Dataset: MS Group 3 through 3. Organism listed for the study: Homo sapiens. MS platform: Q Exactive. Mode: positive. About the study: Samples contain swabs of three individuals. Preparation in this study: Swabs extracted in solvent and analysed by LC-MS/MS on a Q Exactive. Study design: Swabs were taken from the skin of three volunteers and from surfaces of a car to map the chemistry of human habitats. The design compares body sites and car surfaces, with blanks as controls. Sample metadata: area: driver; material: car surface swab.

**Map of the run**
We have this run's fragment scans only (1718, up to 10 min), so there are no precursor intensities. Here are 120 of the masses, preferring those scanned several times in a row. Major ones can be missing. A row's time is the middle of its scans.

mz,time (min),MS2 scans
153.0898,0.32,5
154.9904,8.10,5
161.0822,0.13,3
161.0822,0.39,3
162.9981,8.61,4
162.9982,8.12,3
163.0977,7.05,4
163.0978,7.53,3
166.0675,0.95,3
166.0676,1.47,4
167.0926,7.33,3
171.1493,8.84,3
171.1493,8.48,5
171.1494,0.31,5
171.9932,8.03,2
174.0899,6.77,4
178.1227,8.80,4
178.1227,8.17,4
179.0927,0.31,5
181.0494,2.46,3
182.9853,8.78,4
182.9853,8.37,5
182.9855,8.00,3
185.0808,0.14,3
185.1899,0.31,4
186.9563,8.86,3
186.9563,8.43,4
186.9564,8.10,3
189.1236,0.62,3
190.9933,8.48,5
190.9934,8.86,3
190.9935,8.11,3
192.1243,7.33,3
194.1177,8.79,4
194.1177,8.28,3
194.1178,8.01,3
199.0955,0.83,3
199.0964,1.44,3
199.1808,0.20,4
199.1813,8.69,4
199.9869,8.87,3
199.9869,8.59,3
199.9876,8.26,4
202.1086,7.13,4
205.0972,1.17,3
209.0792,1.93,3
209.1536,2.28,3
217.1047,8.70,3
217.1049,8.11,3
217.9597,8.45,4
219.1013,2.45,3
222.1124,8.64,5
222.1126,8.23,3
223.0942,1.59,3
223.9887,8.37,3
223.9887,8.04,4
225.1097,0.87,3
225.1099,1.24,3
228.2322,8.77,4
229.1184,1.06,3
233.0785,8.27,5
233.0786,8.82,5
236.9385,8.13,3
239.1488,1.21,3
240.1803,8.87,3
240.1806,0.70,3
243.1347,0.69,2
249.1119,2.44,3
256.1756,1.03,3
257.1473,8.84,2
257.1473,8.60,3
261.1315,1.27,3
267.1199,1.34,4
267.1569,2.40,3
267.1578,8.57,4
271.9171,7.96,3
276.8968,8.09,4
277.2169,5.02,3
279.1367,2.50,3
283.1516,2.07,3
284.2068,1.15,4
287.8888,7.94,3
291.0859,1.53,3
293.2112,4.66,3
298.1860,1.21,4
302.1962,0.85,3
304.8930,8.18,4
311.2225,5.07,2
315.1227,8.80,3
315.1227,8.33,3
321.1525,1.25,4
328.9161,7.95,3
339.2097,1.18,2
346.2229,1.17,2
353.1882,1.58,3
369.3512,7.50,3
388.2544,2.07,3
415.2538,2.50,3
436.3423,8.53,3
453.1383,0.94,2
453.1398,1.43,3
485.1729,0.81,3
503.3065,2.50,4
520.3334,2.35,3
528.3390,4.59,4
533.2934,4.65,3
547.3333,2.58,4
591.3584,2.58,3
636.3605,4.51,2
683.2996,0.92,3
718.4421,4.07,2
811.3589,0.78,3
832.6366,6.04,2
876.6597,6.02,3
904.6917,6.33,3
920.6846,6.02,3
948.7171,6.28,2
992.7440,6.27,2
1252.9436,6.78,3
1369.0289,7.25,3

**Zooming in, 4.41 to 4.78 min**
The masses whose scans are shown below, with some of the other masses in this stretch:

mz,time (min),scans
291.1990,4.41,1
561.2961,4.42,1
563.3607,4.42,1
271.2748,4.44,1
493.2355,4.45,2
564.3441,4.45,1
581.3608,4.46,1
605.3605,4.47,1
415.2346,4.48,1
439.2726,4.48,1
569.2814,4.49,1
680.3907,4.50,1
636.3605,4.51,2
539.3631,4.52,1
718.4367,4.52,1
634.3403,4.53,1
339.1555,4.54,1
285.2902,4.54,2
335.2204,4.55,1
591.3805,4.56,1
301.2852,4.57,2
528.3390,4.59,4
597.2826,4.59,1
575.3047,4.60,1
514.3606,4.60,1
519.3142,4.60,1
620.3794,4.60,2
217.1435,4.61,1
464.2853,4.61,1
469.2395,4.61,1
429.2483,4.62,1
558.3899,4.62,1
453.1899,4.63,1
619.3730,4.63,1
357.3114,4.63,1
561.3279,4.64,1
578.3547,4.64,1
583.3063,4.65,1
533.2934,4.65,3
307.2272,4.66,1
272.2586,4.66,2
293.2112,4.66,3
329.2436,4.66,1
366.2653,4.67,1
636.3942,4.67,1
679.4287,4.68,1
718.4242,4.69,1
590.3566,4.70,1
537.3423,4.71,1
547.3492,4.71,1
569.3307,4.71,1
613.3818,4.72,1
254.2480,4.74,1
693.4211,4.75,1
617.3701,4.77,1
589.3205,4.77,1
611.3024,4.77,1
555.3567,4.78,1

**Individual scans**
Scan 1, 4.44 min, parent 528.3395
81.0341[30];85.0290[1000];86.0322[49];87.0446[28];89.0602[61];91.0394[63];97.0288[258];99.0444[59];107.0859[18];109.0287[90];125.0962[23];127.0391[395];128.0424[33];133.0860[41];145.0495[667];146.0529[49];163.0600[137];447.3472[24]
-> Level 2: C24H46O11 | [M+NH4]+ | CCCCCCCCCCCCOC1OC(CO)C(OC2OC(CO)C(O)C(O)C2O)C(O)C1O Chain, branch and double-bond positions are not determined.
Peaks:
  163.0600 C6H11O5+
  145.0495 C6H9O4+
  127.0391 C6H7O3+
  109.0287 C6H5O2+
  99.0444 C5H7O2+
  97.0288 C5H5O2+
  91.0394 C3H7O3+
  85.0290 C4H5O2+

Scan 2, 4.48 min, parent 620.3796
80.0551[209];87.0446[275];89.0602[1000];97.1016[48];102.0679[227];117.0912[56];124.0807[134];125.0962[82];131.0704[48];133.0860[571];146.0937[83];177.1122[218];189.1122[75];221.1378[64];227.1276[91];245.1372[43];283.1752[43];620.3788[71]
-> Formula candidates: C34H54NO9+, score 0.54. Assuming C34H54NO9+: assigned product ions: 283.1752 C12H27O7+, 227.1276 C12H19O4+, 189.1122 C9H17O4+, 131.0704 C6H11O3+, 125.0962 C8H13O+, 117.0912 C6H13O2+, 97.1016 C7H13+, 87.0446 C4H7O2+.

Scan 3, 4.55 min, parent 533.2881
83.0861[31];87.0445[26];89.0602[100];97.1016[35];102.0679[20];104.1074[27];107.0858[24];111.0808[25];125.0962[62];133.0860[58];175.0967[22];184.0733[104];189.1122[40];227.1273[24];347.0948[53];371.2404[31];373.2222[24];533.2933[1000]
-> Appears at about the same time as scan 1, and the two masses fit one molecule, C24H46O11, as [M+NH4]+ there and [M+Na]+ here. Without that clue: Small ions: 125.0962 C8H13O+, 111.0808 C7H11O+, 107.0858 C8H11+, 104.1074 C5H14NO+, 97.1016 C7H13+, 89.0602 C4H9O2+, 87.0445 C4H7O2+, 83.0861 C6H11+.

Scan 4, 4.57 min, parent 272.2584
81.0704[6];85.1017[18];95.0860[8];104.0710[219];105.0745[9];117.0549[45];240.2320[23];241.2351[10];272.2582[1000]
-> The ion is C16H34NO2+. Estimated probability 1.00.
Peaks:
  272.2582 C16H34NO2+ (precursor)
  240.2320 C15H30NO+
  85.1017 C6H13+

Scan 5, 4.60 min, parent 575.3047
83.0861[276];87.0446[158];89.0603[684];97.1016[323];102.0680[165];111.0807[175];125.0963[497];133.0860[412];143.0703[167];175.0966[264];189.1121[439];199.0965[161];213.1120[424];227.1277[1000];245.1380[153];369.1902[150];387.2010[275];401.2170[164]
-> Best ion formula, uncertain: C28H47O12+.
Peaks:
  401.2170 C20H33O8+
  387.2010 C19H31O8+
  369.1902 C19H29O7+
  245.1380 C12H21O5+
  227.1277 C12H19O4+
  213.1120 C11H17O4+
  199.0965 C10H15O4+
  189.1121 C9H17O4+
  175.0966 C8H15O4+
  143.0703 C7H11O3+
  125.0963 C8H13O+
  111.0807 C7H11O+
  97.1016 C7H13+
  89.0603 C4H9O2+
  87.0446 C4H7O2+
  83.0861 C6H11+

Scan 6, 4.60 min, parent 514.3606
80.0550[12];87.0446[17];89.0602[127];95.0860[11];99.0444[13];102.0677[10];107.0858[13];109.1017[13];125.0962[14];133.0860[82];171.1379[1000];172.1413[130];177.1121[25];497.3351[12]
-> [M+NH4]+ of C24H48O10; best candidate, uncertain: CCCCCCCC(=O)OCCOCCOCCOCCOCCOCCOCCOCCO. Estimated probability 0.69.
Chance of each structure for C24H48O10 [M+NH4]+:
  CCCCCCCC(=O)OCCOCCOCCOCCOCCOCCOCCOCCO, p=0.69
  other, p=0.31
Peaks:
  171.1379 C10H19O2+
  89.0602 C4H9O2+

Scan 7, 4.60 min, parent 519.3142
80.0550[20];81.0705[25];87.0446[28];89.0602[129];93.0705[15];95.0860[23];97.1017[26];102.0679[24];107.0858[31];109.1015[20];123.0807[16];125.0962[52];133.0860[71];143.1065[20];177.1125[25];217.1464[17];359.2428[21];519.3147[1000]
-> Comes out with scan 6, and together they fit one molecule, C24H48O10, as [M+NH4]+ there and [M+Na]+ here. [M+Na]+ of C24H48O10; best candidate, uncertain: CCCCCCCC(=O)OCCOCCOCCOCCOCCOCCOCCOCCO. Another ion of the same compound would help confirm this. Estimated probability 0.64.
Peaks:
  519.3147 C24H48NaO10+ (precursor)
  359.2428 C19H35O6+
  143.1065 C8H15O2+
  125.0962 C8H13O+
  123.0807 C8H11O+
  109.1015 C8H13+
  107.0858 C8H11+
  97.1017 C7H13+
  95.0860 C7H11+
  93.0705 C7H9+
  89.0602 C4H9O2+
  87.0446 C4H7O2+
  81.0705 C6H9+

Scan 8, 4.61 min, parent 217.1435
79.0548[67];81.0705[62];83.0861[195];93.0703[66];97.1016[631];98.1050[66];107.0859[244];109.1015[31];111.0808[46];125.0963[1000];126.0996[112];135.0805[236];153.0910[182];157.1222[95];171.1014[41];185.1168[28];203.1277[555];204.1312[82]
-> Likely Dimethyl azelate, COC(=O)CCCCCCCC(=O)OC (C11H20O4, [M+H]+). Estimated probability 0.71. Class: Fatty Acyls.
Chance of each structure for C11H20O4 [M+H]+:
  Dimethyl azelate, COC(=O)CCCCCCCC(=O)OC, p=0.71
  10-Methoxy-10-oxodecanoic acid, COC(=O)CCCCCCCCC(=O)O, p=0.04
  other, p=0.25
Peaks:
  203.1277 C10H19O4+
  171.1014 C9H15O3+
  157.1222 C9H17O2+ (piece *CCCCCCCC(=O)OC)
  153.0910 C9H13O2+
  135.0805 C9H11O+
  125.0963 C8H13O+
  111.0808 C7H11O+
  107.0859 C8H11+
  97.1016 C7H13+
  93.0703 C7H9+
  83.0861 C6H11+
  81.0705 C6H9+
  79.0548 C6H7+

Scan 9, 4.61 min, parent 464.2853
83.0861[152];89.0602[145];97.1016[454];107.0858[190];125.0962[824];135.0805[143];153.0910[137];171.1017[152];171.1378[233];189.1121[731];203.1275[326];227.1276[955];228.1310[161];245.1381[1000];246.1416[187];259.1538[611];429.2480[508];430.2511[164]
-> Ion C22H42NO9+, likely [M+NH4]+ of C22H38O9; structure open. Estimated probability 0.98.
Chance of each structure for C22H38O9 [M+NH4]+:
  COC(=O)CCCCCCCC(=O)OCC(O)COC(=O)CCCCCCCC(=O)O (in silico), p=0.05
  COC(=O)CCCCCCCC(=O)OC(CO)COC(=O)CCCCCCCC(=O)O (in silico), p=0.04
  COC(=O)CCCCCCCC(=O)OCC(CO)OC(=O)CCCCCCCC(=O)O (in silico), p=0.04
  other, p=0.87
Peaks:
  429.2480 C22H37O8+
  259.1538 C13H23O5+
  245.1381 C12H21O5+
  227.1276 C12H19O4+
  203.1275 C10H19O4+
  189.1121 C9H17O4+
  171.1378 C10H19O2+
  171.1017 C9H15O3+
  153.0910 C9H13O2+
  135.0805 C9H11O+
  125.0962 C8H13O+
  107.0858 C8H11+
  97.1016 C7H13+
  89.0602 C4H9O2+
  83.0861 C6H11+

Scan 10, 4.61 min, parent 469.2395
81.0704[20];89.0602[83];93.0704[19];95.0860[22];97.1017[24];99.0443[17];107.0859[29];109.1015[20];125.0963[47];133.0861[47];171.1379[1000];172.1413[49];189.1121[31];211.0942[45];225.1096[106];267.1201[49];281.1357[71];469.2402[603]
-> Appears at about the same time as scan 9, and the two masses fit one molecule, C22H38O9, as [M+NH4]+ there and [M+Na]+ here. The ion is then C22H38NaO9+.
Peaks:
  469.2402 C22H38NaO9+ (precursor)
  281.1357 C13H22NaO5+
  267.1201 C12H20NaO5+
  225.1096 C10H18NaO4+
  211.0942 C9H16NaO4+
  171.1379 C10H19O2+
  125.0963 C8H13O+
  89.0602 C4H9O2+

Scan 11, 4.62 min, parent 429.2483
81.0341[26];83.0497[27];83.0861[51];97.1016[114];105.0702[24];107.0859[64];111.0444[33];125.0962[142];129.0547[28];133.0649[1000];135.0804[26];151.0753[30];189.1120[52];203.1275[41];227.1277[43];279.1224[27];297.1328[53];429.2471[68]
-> Comes out with scan 9, and together they fit one molecule, C22H38O9, as [M+NH4]+ there and [M+H-H2O]+ here. So this ion is probably C22H37O8+.
Peaks:
  429.2471 C22H37O8+ (precursor)
  297.1328 C15H21O6+
  227.1277 C12H19O4+
  203.1275 C10H19O4+
  189.1120 C9H17O4+
  133.0649 C9H9O+
  125.0962 C8H13O+
  107.0859 C8H11+
  97.1016 C7H13+
  83.0861 C6H11+

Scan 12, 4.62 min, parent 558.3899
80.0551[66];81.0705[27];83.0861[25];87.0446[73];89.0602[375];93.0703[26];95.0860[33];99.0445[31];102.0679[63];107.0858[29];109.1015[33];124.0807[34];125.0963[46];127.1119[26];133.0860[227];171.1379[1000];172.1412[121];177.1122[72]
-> Small ions: 89.0602 C4H9O2+, 87.0446 C4H7O2+. Formula candidates: C30H57NO6P+, score 0.16.

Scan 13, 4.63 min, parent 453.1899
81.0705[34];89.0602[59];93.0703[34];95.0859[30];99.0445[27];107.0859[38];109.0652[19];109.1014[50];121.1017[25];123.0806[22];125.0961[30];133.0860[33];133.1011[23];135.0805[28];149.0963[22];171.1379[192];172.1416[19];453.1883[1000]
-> Formula candidates: C26H29O7+, score 0.81; C18H33N2O9S+, score 0.10. Assuming C26H29O7+: assigned ions: 171.1379 C10H19O2+, 149.0963 C10H13O+, 135.0805 C9H11O+, 125.0961 C8H13O+, 123.0806 C8H11O+, 121.1017 C9H13+, 109.1014 C8H13+, 109.0652 C7H9O+, 107.0859 C8H11+, 99.0445 C5H7O2+, 95.0859 C7H11+, 93.0703 C7H9+, 81.0705 C6H9+.

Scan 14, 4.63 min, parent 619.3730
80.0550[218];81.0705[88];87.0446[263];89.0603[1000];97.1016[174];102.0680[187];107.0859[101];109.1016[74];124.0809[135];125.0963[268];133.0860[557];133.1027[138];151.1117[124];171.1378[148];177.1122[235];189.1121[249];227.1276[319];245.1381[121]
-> Small ions: 125.0963 C8H13O+, 109.1016 C8H13+, 107.0859 C8H11+, 97.1016 C7H13+, 89.0603 C4H9O2+, 87.0446 C4H7O2+, 81.0705 C6H9+.

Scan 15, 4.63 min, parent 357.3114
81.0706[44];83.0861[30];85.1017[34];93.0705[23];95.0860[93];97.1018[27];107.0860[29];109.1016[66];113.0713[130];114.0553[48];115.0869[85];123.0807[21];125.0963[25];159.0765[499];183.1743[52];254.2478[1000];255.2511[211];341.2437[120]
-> Ion C20H41N2O3+, likely [M+H]+ of C20H40N2O3; structure open. Estimated probability 0.71.
Peaks:
  254.2478 C16H32NO+
  183.1743 C12H23O+
  159.0765 C6H11N2O3+
  115.0869 C5H11N2O+
  114.0553 C5H8NO2+
  113.0713 C5H9N2O+
  109.1016 C8H13+
  95.0860 C7H11+
  81.0706 C6H9+

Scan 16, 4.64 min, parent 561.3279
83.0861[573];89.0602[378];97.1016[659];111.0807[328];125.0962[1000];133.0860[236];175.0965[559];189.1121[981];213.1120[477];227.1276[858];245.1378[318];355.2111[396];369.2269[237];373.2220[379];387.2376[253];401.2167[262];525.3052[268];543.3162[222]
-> Best ion formula, uncertain: C28H49O11+.
Peaks:
  543.3162 C28H47O10+
  525.3052 C28H45O9+
  401.2167 C20H33O8+
  387.2376 C20H35O7+
  373.2220 C19H33O7+
  369.2269 C20H33O6+
  355.2111 C19H31O6+
  245.1378 C12H21O5+
  227.1276 C12H19O4+
  213.1120 C11H17O4+
  189.1121 C9H17O4+
  175.0965 C8H15O4+
  125.0962 C8H13O+
  111.0807 C7H11O+
  97.1016 C7H13+
  89.0602 C4H9O2+
  83.0861 C6H11+

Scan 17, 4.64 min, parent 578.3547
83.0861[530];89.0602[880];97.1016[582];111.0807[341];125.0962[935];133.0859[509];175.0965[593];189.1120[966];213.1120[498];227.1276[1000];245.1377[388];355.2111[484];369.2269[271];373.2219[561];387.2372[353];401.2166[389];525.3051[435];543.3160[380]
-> Best ion formula, uncertain: C28H52NO11+.
Peaks:
  543.3160 C28H47O10+
  525.3051 C28H45O9+
  401.2166 C20H33O8+
  387.2372 C20H35O7+
  373.2219 C19H33O7+
  369.2269 C20H33O6+
  355.2111 C19H31O6+
  245.1377 C12H21O5+
  227.1276 C12H19O4+
  213.1120 C11H17O4+
  189.1120 C9H17O4+
  175.0965 C8H15O4+
  125.0962 C8H13O+
  111.0807 C7H11O+
  97.1016 C7H13+
  89.0602 C4H9O2+
  83.0861 C6H11+

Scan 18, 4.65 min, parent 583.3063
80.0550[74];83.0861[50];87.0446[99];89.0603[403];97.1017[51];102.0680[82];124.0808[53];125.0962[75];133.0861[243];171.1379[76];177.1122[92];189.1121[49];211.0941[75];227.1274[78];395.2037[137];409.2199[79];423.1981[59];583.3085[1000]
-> Best ion formula, uncertain: C28H48NaO11+.
Peaks:
  583.3085 C28H48NaO11+ (precursor)
  423.1981 C20H32NaO8+
  409.2199 C20H34NaO7+
  395.2037 C19H32NaO7+
  227.1274 C12H19O4+
  211.0941 C9H16NaO4+
  189.1121 C9H17O4+
  171.1379 C10H19O2+
  125.0962 C8H13O+
  97.1017 C7H13+
  89.0603 C4H9O2+
  87.0446 C4H7O2+
  83.0861 C6H11+

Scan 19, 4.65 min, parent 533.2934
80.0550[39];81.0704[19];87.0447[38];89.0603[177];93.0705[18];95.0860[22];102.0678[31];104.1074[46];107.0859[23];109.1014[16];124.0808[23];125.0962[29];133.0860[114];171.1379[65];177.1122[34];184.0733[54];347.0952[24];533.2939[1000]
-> This mass peaks at the same time as that of scan 1, and the two masses fit one molecule, C24H46O11, as [M+NH4]+ there and [M+Na]+ here. Without that clue: Small ions: 125.0962 C8H13O+, 109.1014 C8H13+, 107.0859 C8H11+, 104.1074 C5H14NO+, 95.0860 C7H11+, 93.0705 C7H9+, 89.0603 C4H9O2+, 87.0447 C4H7O2+, 81.0704 C6H9+.

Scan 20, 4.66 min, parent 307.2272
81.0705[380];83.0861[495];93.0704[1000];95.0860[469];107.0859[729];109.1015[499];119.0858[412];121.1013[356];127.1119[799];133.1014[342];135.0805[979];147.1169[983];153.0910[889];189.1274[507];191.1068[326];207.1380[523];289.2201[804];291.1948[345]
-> Ion C19H31O3+, likely [M+H]+ of C19H30O3; structure open. Estimated probability 0.80.
Peaks:
  291.1948 C18H27O3+
  207.1380 C13H19O2+
  191.1068 C12H15O2+
  189.1274 C13H17O+
  153.0910 C9H13O2+
  147.1169 C11H15+
  135.0805 C9H11O+
  127.1119 C8H15O+
  121.1013 C9H13+
  119.0858 C9H11+
  109.1015 C8H13+
  107.0859 C8H11+
  95.0860 C7H11+
  93.0704 C7H9+
  83.0861 C6H11+
  81.0705 C6H9+

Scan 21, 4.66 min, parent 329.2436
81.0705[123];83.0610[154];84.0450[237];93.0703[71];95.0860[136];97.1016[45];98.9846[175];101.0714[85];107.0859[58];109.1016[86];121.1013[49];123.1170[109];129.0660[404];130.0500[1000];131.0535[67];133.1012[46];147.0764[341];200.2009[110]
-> Likely 5-amino-2-(dodecanoylamino)-5-oxopentanoic acid, CCCCCCCCCCCC(=O)NC(CCC(N)=O)C(=O)O or a close isomer (C17H32N2O4, [M+H]+). Estimated probability 0.88. Class: Carboxylic acids and derivatives.
Peaks:
  200.2009 C12H26NO+
  147.0764 C5H11N2O3+
  130.0500 C5H8NO3+
  129.0660 C5H9N2O2+
  123.1170 C9H15+
  121.1013 C9H13+
  109.1016 C8H13+
  107.0859 C8H11+
  101.0714 C4H9N2O+
  97.1016 C7H13+
  95.0860 C7H11+
  93.0703 C7H9+
  84.0450 C4H6NO+
  83.0610 C4H7N2+
  81.0705 C6H9+

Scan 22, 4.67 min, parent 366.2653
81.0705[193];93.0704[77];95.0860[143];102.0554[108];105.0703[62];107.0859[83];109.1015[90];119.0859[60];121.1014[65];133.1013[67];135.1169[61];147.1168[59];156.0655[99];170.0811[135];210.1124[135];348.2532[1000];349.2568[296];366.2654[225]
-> Best formula C21H35NO4 as [M+H]+; not identified further.
Peaks:
  366.2654 C21H36NO4+ (precursor)
  348.2532 C21H34NO3+
  210.1124 C11H16NO3+
  170.0811 C8H12NO3+
  156.0655 C7H10NO3+
  147.1168 C11H15+
  135.1169 C10H15+
  121.1014 C9H13+
  119.0859 C9H11+
  109.1015 C8H13+
  107.0859 C8H11+
  105.0703 C8H9+
  102.0554 C4H8NO2+
  95.0860 C7H11+
  93.0704 C7H9+
  81.0705 C6H9+

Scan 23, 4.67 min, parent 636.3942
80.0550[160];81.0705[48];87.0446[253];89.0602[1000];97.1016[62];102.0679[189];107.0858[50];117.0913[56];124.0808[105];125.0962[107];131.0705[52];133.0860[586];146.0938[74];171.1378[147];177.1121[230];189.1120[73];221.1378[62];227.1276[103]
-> Best ion formula, uncertain: C31H58NO12+.
Peaks:
  227.1276 C12H19O4+
  221.1378 C10H21O5+
  189.1120 C9H17O4+
  171.1378 C10H19O2+
  131.0705 C6H11O3+
  125.0962 C8H13O+
  117.0913 C6H13O2+
  107.0858 C8H11+
  97.1016 C7H13+
  89.0602 C4H9O2+
  87.0446 C4H7O2+
  81.0705 C6H9+

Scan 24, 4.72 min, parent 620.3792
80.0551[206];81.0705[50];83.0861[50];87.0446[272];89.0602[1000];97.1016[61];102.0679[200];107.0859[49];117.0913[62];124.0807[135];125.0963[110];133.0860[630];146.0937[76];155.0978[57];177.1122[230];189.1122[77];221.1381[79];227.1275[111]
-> Formula candidates: C34H54NO9+, score 0.55. Assuming C34H54NO9+: assigned ions: 227.1275 C12H19O4+, 189.1122 C9H17O4+, 125.0963 C8H13O+, 117.0913 C6H13O2+, 107.0859 C8H11+, 97.1016 C7H13+, 87.0446 C4H7O2+, 83.0861 C6H11+, 81.0705 C6H9+.

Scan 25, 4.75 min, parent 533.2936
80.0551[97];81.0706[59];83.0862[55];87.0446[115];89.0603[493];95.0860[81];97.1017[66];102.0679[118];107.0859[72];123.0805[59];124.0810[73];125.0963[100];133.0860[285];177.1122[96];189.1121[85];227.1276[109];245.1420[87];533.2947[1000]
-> This mass peaks at the same time as that of scan 1, and together they fit one molecule, C24H46O11, as [M+NH4]+ there and [M+Na]+ here. Tentatively CCCCCCCCCCCCOC1OC(CO)C(OC2OC(CO)C(O)C(O)C2O)C(O)C1O or a related isomer (C24H46O11, [M+Na]+). Another ion of the same compound would help confirm this. Estimated probability 0.55.
Peaks:
  533.2947 C24H46NaO11+ (precursor)
  227.1276 C12H19O4+
  189.1121 C9H17O4+
  125.0963 C8H13O+
  123.0805 C8H11O+
  107.0859 C8H11+
  97.1017 C7H13+
  95.0860 C7H11+
  89.0603 C4H9O2+
  87.0446 C4H7O2+
  83.0862 C6H11+
  81.0706 C6H9+

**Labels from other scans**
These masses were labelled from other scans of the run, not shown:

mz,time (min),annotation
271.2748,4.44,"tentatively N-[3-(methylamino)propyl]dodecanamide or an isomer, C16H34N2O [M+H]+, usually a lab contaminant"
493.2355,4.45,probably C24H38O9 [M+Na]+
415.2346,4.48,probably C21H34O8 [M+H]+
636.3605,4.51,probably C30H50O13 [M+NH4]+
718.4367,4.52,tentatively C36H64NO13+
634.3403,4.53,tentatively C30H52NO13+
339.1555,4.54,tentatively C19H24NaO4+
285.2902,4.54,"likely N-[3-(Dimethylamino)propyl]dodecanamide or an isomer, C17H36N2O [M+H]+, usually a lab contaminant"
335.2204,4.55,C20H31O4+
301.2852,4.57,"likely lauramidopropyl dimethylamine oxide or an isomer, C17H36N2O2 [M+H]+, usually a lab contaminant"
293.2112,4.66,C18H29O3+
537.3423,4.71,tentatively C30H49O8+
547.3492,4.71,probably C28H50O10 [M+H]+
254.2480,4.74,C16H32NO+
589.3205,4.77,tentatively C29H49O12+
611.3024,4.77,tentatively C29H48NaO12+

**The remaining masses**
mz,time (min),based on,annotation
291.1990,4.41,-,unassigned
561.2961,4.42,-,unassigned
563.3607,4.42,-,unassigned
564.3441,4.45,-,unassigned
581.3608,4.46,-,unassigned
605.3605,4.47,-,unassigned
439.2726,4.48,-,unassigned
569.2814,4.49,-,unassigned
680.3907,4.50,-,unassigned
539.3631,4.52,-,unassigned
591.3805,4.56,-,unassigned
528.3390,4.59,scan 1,"putatively CCCCCCCCCCCCOC1OC(CO)C(OC2OC(CO)C(O)C(O)C2O)C(O)C1O or an isomer, C24H46O11 [M+NH4]+, usually a lab contaminant"
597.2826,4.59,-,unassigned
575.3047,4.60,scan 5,tentatively C28H47O12+
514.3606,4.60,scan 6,"tentatively CCCCCCCC(=O)OCCOCCOCCOCCOCCOCCOCCOCCO, C24H48O10 [M+NH4]+, usually a lab contaminant"
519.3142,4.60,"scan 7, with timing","probably [M+Na]+ of the molecule that gives 514.3606 (tentatively CCCCCCCC(=O)OCCOCCOCCOCCOCCOCCOCCOCCO), usually a lab contaminant"
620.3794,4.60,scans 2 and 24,unassigned
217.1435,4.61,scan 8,"likely Dimethyl azelate, C11H20O4 [M+H]+"
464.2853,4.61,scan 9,probably C22H38O9 [M+NH4]+
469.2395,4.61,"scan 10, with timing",probably [M+Na]+ of the molecule that gives 464.2853 (C22H38O9)
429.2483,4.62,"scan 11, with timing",probably [M+H-H2O]+ of the molecule that gives 464.2853 (C22H38O9)
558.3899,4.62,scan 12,unassigned
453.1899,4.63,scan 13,unassigned
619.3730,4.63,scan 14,unassigned
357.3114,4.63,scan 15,probably C20H40N2O3 [M+H]+
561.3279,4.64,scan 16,tentatively C28H49O11+
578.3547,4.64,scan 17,tentatively C28H52NO11+
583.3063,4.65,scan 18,tentatively C28H48NaO11+
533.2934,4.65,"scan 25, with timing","probably [M+Na]+ of the molecule that gives 528.3390 (C24H46O11), usually a lab contaminant"
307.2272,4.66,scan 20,probably C19H30O3 [M+H]+
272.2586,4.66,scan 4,C16H34NO2+
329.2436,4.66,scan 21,"likely 5-amino-2-(dodecanoylamino)-5-oxopentanoic acid or an isomer, C17H32N2O4 [M+H]+"
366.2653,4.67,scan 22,probably C21H35NO4 [M+H]+
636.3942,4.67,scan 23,tentatively C31H58NO12+
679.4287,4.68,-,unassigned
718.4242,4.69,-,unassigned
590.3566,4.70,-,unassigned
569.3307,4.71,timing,probably [M+Na]+ of the molecule that gives 547.3492 (C28H50O10)
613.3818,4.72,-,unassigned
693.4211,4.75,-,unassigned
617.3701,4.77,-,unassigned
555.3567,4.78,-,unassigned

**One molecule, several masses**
- At 4.59 min, 2 masses probably come from one molecule, putatively CCCCCCCCCCCCOC1OC(CO)C(OC2OC(CO)C(O)C(O)C2O)C(O)C1O or an isomer (C24H46O11), usually a lab contaminant: 528.3390 [M+NH4]+ and 533.2934 [M+Na]+.
- At 4.60 min, 2 masses probably come from one molecule, tentatively CCCCCCCC(=O)OCCOCCOCCOCCOCCOCCOCCOCCO (C24H48O10), usually a lab contaminant: 514.3606 [M+NH4]+ and 519.3142 [M+Na]+.
- At 4.61 min, 3 masses probably come from one molecule, C22H38O9: 464.2853 [M+NH4]+, 469.2395 [M+Na]+ and 429.2483 [M+H-H2O]+.
- At 4.71 min, 2 masses probably come from one molecule, C28H50O10: 547.3492 [M+H]+ and 569.3307 [M+Na]+.